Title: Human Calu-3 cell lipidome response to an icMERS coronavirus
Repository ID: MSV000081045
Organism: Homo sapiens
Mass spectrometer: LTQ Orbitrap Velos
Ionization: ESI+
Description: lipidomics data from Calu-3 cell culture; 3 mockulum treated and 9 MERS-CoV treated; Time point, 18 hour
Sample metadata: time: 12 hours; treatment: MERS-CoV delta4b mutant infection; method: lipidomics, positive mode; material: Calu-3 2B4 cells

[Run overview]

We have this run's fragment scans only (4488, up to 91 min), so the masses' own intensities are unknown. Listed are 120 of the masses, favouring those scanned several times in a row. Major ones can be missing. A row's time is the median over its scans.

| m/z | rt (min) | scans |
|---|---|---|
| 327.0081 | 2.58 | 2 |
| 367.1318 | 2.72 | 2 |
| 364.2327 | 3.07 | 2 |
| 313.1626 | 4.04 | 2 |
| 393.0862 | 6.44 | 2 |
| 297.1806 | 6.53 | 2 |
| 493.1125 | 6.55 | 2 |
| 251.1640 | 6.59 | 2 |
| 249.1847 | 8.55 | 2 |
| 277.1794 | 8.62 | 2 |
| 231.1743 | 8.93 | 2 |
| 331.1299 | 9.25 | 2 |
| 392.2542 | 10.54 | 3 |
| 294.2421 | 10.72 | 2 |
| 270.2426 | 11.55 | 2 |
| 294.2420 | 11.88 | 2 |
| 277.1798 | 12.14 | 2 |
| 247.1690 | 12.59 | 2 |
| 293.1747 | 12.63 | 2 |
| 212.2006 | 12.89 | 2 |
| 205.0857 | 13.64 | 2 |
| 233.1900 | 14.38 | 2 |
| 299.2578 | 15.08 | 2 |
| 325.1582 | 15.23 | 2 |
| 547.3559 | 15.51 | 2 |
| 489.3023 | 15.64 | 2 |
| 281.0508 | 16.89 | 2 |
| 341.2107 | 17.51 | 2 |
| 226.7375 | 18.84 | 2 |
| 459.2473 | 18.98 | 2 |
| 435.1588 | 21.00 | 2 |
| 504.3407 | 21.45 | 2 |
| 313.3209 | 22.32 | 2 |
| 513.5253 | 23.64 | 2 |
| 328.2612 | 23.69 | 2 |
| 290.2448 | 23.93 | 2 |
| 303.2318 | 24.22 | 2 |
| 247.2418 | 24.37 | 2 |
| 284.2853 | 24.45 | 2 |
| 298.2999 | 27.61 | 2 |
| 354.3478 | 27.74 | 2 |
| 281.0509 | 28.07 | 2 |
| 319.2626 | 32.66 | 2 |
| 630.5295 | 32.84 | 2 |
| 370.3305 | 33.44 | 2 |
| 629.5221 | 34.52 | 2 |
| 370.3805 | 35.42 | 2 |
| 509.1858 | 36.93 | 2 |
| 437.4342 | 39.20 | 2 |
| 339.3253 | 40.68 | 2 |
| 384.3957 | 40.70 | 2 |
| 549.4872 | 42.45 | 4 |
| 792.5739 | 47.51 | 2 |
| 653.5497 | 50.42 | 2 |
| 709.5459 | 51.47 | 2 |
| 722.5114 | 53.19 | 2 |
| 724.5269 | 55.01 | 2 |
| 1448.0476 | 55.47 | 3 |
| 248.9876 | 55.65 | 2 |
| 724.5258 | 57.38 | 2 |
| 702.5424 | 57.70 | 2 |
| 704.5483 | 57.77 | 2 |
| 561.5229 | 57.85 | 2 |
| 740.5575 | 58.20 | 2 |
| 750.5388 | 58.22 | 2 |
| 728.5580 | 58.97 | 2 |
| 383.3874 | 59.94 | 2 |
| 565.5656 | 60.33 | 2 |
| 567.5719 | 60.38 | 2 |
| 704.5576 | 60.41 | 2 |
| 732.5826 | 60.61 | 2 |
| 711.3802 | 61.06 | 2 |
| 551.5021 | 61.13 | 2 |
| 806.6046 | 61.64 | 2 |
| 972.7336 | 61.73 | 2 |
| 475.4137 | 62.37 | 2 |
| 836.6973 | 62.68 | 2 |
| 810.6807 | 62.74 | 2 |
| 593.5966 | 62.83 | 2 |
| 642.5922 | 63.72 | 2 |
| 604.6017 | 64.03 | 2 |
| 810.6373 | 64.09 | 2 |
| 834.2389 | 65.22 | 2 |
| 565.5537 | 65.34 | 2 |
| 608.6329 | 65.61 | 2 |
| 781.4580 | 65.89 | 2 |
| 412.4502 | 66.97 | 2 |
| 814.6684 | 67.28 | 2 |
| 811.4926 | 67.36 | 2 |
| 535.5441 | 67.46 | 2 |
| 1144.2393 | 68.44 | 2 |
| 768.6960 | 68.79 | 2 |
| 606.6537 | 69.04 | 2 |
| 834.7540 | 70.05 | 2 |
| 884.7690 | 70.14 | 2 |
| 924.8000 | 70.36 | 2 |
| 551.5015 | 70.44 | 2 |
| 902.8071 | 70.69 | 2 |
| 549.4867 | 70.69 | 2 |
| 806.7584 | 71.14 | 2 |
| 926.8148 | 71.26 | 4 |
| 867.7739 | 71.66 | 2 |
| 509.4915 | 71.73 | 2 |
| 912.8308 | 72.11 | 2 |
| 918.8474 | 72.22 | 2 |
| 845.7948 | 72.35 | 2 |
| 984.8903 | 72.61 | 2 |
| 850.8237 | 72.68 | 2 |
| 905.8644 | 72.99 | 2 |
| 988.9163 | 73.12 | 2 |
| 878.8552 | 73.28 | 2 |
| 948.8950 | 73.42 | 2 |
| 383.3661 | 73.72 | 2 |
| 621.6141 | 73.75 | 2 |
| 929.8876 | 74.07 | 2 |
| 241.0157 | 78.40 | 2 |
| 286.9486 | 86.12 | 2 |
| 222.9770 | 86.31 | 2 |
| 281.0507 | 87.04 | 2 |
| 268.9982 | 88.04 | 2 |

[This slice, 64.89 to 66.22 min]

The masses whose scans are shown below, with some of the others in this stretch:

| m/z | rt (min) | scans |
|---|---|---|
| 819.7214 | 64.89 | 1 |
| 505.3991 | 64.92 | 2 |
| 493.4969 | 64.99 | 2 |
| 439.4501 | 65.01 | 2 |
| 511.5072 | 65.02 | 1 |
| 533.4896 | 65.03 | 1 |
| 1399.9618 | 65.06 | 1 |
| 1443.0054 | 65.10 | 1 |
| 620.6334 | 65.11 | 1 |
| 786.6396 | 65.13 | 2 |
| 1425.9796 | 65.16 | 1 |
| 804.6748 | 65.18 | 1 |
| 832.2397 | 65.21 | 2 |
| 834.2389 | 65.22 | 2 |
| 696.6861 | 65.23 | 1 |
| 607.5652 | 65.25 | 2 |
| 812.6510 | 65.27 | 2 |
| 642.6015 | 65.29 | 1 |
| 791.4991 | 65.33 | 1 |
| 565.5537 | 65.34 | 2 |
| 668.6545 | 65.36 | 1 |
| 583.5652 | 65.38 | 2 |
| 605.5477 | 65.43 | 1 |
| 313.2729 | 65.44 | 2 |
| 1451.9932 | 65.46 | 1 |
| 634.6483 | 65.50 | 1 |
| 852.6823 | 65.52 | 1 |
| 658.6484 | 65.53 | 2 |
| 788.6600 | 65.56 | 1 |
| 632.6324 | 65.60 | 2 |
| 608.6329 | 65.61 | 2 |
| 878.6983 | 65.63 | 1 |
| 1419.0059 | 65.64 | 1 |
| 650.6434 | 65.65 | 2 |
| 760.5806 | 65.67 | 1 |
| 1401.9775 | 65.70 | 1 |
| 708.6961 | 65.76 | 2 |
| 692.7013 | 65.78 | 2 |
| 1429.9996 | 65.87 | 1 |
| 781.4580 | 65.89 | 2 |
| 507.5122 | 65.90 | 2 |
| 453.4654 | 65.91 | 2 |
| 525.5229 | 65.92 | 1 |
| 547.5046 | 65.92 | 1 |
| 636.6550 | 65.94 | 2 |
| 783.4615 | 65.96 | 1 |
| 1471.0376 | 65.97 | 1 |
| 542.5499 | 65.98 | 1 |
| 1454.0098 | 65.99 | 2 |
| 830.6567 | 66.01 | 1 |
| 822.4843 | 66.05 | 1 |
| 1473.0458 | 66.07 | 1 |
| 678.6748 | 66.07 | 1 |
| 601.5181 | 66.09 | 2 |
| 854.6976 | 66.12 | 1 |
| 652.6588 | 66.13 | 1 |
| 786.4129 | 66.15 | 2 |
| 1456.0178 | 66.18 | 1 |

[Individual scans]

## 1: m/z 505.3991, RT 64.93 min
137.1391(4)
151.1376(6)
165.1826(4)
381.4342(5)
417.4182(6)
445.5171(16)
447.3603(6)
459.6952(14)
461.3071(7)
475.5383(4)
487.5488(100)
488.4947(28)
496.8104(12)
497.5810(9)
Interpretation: Ion formula probably C30H53N2O4+. A better scan would help confirm this.

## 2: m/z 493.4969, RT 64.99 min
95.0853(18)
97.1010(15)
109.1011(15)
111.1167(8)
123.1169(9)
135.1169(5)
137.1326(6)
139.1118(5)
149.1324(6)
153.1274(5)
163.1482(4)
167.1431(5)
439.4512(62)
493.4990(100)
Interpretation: Ion formula probably C33H65O2+. A better scan would help confirm this. (p = 0.74).
Fragment ions: 493.4990 C33H65O2+ precursor; 439.4512 C29H59O2+ (loss of C4H6); 167.1431 C11H19O+; 163.1482 C12H19+; 153.1274 C10H17O+; 149.1324 C11H17+; 139.1118 C9H15O+; 137.1326 C10H17+; 135.1169 C10H15+; 123.1169 C9H15+; 111.1167 C8H15+; 109.1011 C8H13+; 97.1010 C7H13+; 95.0853 C7H11+

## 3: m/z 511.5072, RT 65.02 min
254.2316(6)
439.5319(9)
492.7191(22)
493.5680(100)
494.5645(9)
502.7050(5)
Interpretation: Reads as inorganic or metal-containing ion. (p = 0.65)

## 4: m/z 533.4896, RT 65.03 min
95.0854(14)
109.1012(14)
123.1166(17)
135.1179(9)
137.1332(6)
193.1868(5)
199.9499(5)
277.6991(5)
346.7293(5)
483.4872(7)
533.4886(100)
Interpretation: Ion formula probably C33H66NaO3+. This ion alone may not settle the call. (p = 0.73).
Fragment ions: 533.4886 C33H66NaO3+ precursor; 137.1332 C10H17+; 123.1166 C9H15+; 109.1012 C8H13+; 95.0854 C7H11+

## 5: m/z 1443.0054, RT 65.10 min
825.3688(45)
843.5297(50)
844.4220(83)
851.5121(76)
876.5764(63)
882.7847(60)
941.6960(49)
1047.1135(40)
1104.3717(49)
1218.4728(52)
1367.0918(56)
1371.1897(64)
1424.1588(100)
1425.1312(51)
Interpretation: Ion formula probably C79H146NO17P2+. Some main peaks are unassigned, so the spectrum may be mixed.

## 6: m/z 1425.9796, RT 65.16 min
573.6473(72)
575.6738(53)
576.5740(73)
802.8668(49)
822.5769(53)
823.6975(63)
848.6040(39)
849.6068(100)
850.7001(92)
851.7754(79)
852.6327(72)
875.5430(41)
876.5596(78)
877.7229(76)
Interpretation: Ion formula probably C79H143O17P2+. This ion alone may not settle the call. Some main peaks are unassigned, so the spectrum may be mixed.

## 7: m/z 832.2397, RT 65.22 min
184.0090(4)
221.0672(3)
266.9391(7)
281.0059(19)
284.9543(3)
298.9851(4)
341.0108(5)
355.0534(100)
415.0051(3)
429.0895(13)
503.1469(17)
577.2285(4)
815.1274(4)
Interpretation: Reads as siloxane background ion. A better scan would help confirm this. (p = 0.93)

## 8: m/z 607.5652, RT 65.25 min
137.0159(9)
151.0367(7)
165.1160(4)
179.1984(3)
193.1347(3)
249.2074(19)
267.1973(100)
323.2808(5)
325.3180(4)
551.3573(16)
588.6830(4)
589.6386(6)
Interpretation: Composition C39H75O4+; not identified further. A better scan would help confirm this.

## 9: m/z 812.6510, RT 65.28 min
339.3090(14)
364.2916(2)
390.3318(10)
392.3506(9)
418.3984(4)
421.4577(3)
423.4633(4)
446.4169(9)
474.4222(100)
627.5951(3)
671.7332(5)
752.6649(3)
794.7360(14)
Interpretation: Likely formula C47H90NO7P ([M+H]+, ion C47H91NO7P+). A better scan would help confirm this. (p = 0.92).
Fragment ions: 392.3506 C25H46NO2+

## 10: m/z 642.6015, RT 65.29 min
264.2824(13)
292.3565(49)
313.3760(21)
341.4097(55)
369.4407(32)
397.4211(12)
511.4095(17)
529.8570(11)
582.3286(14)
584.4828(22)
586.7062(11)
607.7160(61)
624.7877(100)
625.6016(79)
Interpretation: Ion formula probably C39H80NO5+.

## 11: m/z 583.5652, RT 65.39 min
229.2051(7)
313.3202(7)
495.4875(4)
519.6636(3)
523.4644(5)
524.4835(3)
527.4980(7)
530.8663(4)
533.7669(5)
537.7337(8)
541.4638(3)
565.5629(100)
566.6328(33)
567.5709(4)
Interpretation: Ion formula probably C37H75O4+. A better scan would help confirm this.

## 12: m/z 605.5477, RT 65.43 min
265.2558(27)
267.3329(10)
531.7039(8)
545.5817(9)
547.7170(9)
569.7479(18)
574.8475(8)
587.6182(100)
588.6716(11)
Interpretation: Reads as inorganic or metal-containing ion. (p = 0.65)

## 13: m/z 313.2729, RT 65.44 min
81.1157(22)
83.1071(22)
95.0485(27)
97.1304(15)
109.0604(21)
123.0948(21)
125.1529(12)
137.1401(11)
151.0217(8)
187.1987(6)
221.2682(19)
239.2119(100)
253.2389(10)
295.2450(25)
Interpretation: Composition C19H37O3+; not identified further. A better scan would help confirm this.

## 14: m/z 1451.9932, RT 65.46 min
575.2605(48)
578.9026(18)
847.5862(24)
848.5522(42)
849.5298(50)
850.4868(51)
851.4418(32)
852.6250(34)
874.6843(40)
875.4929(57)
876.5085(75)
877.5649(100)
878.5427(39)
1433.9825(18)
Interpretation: Ion formula probably C81H145O17P2+. Some main peaks are unassigned, so the spectrum may be mixed.

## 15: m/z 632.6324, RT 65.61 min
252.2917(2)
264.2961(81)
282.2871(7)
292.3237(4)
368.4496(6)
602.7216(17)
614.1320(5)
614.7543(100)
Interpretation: Composition C42H82NO2+; not identified further. A better scan would help confirm this. Some main peaks are unassigned, so the spectrum may be mixed.

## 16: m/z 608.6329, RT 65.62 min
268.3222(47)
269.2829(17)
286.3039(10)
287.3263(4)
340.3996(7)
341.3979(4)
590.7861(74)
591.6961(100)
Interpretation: Ion formula probably C40H82NO2+. Some main peaks are unassigned, so the spectrum may be mixed.

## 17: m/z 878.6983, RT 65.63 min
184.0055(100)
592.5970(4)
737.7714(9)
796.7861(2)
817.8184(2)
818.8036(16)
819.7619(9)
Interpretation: Ion formula probably C52H97NO7P+. A better scan would help confirm this.

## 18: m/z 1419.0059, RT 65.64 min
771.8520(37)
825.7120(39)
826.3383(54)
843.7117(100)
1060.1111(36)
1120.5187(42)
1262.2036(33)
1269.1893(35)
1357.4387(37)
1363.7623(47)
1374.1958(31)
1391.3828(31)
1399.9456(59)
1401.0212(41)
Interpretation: Ion formula probably C77H146NO17P2+. A better scan would help confirm this. Some main peaks are unassigned, so the spectrum may be mixed.

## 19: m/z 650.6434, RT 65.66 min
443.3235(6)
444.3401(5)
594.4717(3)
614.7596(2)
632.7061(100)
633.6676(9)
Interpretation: Composition C42H84NO3+; not identified further. A better scan would help confirm this.

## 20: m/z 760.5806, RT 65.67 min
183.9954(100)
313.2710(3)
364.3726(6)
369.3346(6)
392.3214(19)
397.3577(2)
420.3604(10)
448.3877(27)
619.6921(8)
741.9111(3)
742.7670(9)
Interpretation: A weak lead: PC 34:1, C42H82NO8P, [M+H]+. A better scan would help confirm this. (p = 0.52).
Fragment ions: 420.3604 C23H51NO3P+

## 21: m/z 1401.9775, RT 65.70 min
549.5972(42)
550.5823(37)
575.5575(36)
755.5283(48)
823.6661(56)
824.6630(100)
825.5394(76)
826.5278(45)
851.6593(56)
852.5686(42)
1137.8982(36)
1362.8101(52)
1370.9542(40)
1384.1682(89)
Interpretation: Ion formula probably C77H143O17P2+. This ion alone may not settle the call. Some main peaks are unassigned, so the spectrum may be mixed.

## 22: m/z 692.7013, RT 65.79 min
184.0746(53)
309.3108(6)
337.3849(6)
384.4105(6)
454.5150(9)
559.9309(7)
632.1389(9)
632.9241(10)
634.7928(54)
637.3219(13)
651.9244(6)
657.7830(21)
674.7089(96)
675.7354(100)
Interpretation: Reads as inorganic or metal-containing ion. (p = 0.65)

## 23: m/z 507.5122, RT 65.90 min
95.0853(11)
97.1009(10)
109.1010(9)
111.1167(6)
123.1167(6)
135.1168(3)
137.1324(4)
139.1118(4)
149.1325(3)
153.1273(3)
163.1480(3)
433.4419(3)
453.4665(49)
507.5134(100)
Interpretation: Ion formula probably C34H67O2+. (p = 0.52).
Fragment ions: 507.5134 C34H67O2+ precursor; 453.4665 C30H61O2+ (loss of C4H6); 433.4419 C30H57O+ (loss of C4H10O); 163.1480 C12H19+; 153.1273 C10H17O+; 149.1325 C11H17+; 139.1118 C9H15O+; 137.1324 C10H17+; 135.1168 C10H15+; 123.1167 C9H15+; 111.1167 C8H15+; 109.1010 C8H13+; 97.1009 C7H13+; 95.0853 C7H11+

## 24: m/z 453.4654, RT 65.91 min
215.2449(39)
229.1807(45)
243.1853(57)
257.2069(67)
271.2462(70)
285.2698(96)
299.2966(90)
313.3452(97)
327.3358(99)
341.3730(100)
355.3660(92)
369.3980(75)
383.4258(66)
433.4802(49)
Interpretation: Ion formula probably C30H61O2+. Some main peaks are unassigned, so the spectrum may be mixed.

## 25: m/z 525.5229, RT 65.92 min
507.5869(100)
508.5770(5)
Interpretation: Ion formula probably C34H69O3+. This ion alone may not settle the call. Some main peaks are unassigned, so the spectrum may be mixed.

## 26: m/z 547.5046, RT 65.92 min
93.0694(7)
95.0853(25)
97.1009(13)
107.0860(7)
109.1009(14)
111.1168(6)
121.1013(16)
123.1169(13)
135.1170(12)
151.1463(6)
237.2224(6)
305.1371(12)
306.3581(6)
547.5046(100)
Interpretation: Fragments with one fitting formula: 135.1170 C10H15+, 123.1169 C9H15+, 121.1013 C9H13+, 111.1168 C8H15+, 109.1009 C8H13+, 107.0860 C8H11+, 97.1009 C7H13+, 95.0853 C7H11+, 93.0694 C7H9+.

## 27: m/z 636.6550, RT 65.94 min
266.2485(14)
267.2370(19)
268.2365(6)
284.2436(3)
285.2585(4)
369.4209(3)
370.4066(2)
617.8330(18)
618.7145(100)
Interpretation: Reads as inorganic or metal-containing ion. A better scan would help confirm this. (p = 0.78)

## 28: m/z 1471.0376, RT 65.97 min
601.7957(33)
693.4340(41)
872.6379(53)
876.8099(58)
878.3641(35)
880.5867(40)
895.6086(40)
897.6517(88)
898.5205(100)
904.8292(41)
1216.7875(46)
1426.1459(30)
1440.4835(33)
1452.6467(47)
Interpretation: Ion formula probably C81H150NO17P2+. A better scan would help confirm this. Some main peaks are unassigned, so the spectrum may be mixed.

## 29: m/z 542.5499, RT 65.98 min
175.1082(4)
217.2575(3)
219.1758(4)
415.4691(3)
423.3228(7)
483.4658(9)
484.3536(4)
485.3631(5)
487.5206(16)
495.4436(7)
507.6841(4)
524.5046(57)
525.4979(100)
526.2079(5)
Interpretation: Ion formula probably C34H72NO3+. A better scan would help confirm this. Some main peaks are unassigned, so the spectrum may be mixed.

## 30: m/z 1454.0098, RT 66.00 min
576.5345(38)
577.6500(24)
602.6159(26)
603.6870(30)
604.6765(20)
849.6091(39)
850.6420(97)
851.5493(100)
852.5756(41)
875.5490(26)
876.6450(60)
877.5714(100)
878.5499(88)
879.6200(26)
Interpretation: Ion formula probably C81H147O17P2+. This ion alone may not settle the call. Some main peaks are unassigned, so the spectrum may be mixed.

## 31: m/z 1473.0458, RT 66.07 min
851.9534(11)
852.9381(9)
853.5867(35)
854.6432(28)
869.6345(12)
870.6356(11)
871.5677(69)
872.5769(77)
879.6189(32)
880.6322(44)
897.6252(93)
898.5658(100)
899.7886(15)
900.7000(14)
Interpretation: Ion formula probably C81H152NO17P2+. A better scan would help confirm this. Some main peaks are unassigned, so the spectrum may be mixed.

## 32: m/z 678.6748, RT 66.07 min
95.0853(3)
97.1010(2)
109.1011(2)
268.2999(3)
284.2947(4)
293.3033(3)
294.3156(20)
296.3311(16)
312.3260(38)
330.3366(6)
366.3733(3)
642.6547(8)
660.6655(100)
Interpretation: A weak lead: Cer 44:1;O2, C44H87NO3, [M+H]+. (p = 0.65).
Fragment ions: 660.6655 C44H86NO2+ (loss of H2O); 642.6547 C44H84NO+ (loss of 2 H2O); 330.3366 C20H44NO2+; 312.3260 C20H42NO+; 296.3311 C20H42N+; 294.3156 C20H40N+

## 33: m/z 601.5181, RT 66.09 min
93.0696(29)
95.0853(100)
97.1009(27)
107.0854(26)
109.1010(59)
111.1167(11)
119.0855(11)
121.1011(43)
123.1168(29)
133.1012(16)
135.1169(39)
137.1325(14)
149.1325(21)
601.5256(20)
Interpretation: Likely formula C39H70O5 ([M+H-H2O]+, ion C39H69O4+). (p = 0.83).
Fragment ions: 601.5256 C39H69O4+ precursor; 149.1325 C11H17+; 137.1325 C10H17+; 135.1169 C10H15+; 133.1012 C10H13+; 123.1168 C9H15+; 121.1011 C9H13+; 119.0855 C9H11+; 111.1167 C8H15+; 109.1010 C8H13+; 107.0854 C8H11+; 97.1009 C7H13+; 95.0853 C7H11+; 93.0696 C7H9+

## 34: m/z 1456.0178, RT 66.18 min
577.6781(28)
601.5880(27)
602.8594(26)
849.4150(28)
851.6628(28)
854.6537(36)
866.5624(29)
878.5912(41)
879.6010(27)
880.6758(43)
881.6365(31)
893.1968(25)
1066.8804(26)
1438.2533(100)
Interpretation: Ion formula probably C81H149O17P2+. This ion alone may not settle the call. Some main peaks are unassigned, so the spectrum may be mixed.

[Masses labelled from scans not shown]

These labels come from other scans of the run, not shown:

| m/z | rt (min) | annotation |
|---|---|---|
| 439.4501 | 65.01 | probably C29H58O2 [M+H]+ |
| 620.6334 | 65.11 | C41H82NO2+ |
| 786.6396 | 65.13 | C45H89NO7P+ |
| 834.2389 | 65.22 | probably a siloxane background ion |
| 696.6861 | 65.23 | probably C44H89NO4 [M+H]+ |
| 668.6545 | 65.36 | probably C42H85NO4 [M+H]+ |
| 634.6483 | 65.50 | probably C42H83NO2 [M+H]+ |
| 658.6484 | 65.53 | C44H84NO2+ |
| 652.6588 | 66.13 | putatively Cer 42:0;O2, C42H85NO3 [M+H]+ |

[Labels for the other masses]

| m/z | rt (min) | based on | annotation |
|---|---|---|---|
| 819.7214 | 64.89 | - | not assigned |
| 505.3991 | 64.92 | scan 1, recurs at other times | tentatively C30H53N2O4+ (perhaps background, or a peak's tail) |
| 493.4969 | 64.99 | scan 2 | tentatively C33H65O2+ |
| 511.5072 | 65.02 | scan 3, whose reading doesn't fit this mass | not assigned |
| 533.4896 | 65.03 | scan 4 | tentatively C33H66NaO3+ |
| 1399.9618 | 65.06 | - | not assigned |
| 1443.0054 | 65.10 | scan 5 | tentatively C79H146NO17P2+ (the spectrum may be mixed) |
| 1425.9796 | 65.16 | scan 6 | tentatively C79H143O17P2+ (the spectrum may be mixed) |
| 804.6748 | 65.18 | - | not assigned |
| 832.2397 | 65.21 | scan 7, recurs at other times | probably a siloxane background ion (perhaps background, or a peak's tail) |
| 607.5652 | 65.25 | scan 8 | probably C39H75O4+ |
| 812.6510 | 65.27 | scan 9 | probably C47H90NO7P [M+H]+ |
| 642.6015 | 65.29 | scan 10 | tentatively C39H80NO5+ |
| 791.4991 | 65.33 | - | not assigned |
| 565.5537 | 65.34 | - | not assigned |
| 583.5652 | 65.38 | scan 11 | tentatively C37H75O4+ |
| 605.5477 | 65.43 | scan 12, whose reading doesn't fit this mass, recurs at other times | not assigned (perhaps background, or a peak's tail) |
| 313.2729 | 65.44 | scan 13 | probably C19H37O3+ |
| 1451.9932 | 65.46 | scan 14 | tentatively C81H145O17P2+ (the spectrum may be mixed) |
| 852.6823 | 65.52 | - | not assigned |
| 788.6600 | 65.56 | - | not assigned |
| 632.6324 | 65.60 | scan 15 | probably C42H82NO2+ (the spectrum may be mixed) |
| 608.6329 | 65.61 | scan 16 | tentatively C40H82NO2+ (the spectrum may be mixed) |
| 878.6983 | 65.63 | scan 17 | tentatively C52H97NO7P+ |
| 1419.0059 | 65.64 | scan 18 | tentatively C77H146NO17P2+ (the spectrum may be mixed) |
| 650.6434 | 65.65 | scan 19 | probably C42H84NO3+ |
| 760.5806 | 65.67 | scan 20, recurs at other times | tentatively PC 34:1, C42H82NO8P [M+H]+ (perhaps background, or a peak's tail) |
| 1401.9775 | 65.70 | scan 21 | tentatively C77H143O17P2+ (the spectrum may be mixed) |
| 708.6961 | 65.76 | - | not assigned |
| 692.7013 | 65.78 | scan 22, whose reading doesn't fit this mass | not assigned |
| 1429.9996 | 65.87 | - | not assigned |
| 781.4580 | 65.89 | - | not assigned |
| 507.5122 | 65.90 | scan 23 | tentatively C34H67O2+ |
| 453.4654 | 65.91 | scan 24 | tentatively C30H61O2+ (the spectrum may be mixed) |
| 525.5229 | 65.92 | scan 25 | tentatively C34H69O3+ (the spectrum may be mixed) |
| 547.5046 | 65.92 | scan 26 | not assigned |
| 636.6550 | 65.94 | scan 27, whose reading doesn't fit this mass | not assigned |
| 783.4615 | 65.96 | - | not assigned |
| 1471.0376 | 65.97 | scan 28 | tentatively C81H150NO17P2+ (the spectrum may be mixed) |
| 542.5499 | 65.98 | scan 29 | tentatively C34H72NO3+ (the spectrum may be mixed) |
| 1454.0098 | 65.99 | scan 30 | tentatively C81H147O17P2+ (the spectrum may be mixed) |
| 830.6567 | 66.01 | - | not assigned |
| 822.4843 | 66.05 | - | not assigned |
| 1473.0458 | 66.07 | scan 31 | tentatively C81H152NO17P2+ (the spectrum may be mixed) |
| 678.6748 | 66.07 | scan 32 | tentatively Cer 44:1;O2, C44H87NO3 [M+H]+ |
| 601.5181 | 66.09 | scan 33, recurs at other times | probably C39H70O5 [M+H-H2O]+ (perhaps background, or a peak's tail) |
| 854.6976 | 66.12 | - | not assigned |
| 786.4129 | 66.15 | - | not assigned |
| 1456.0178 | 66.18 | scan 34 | tentatively C81H149O17P2+ (the spectrum may be mixed) |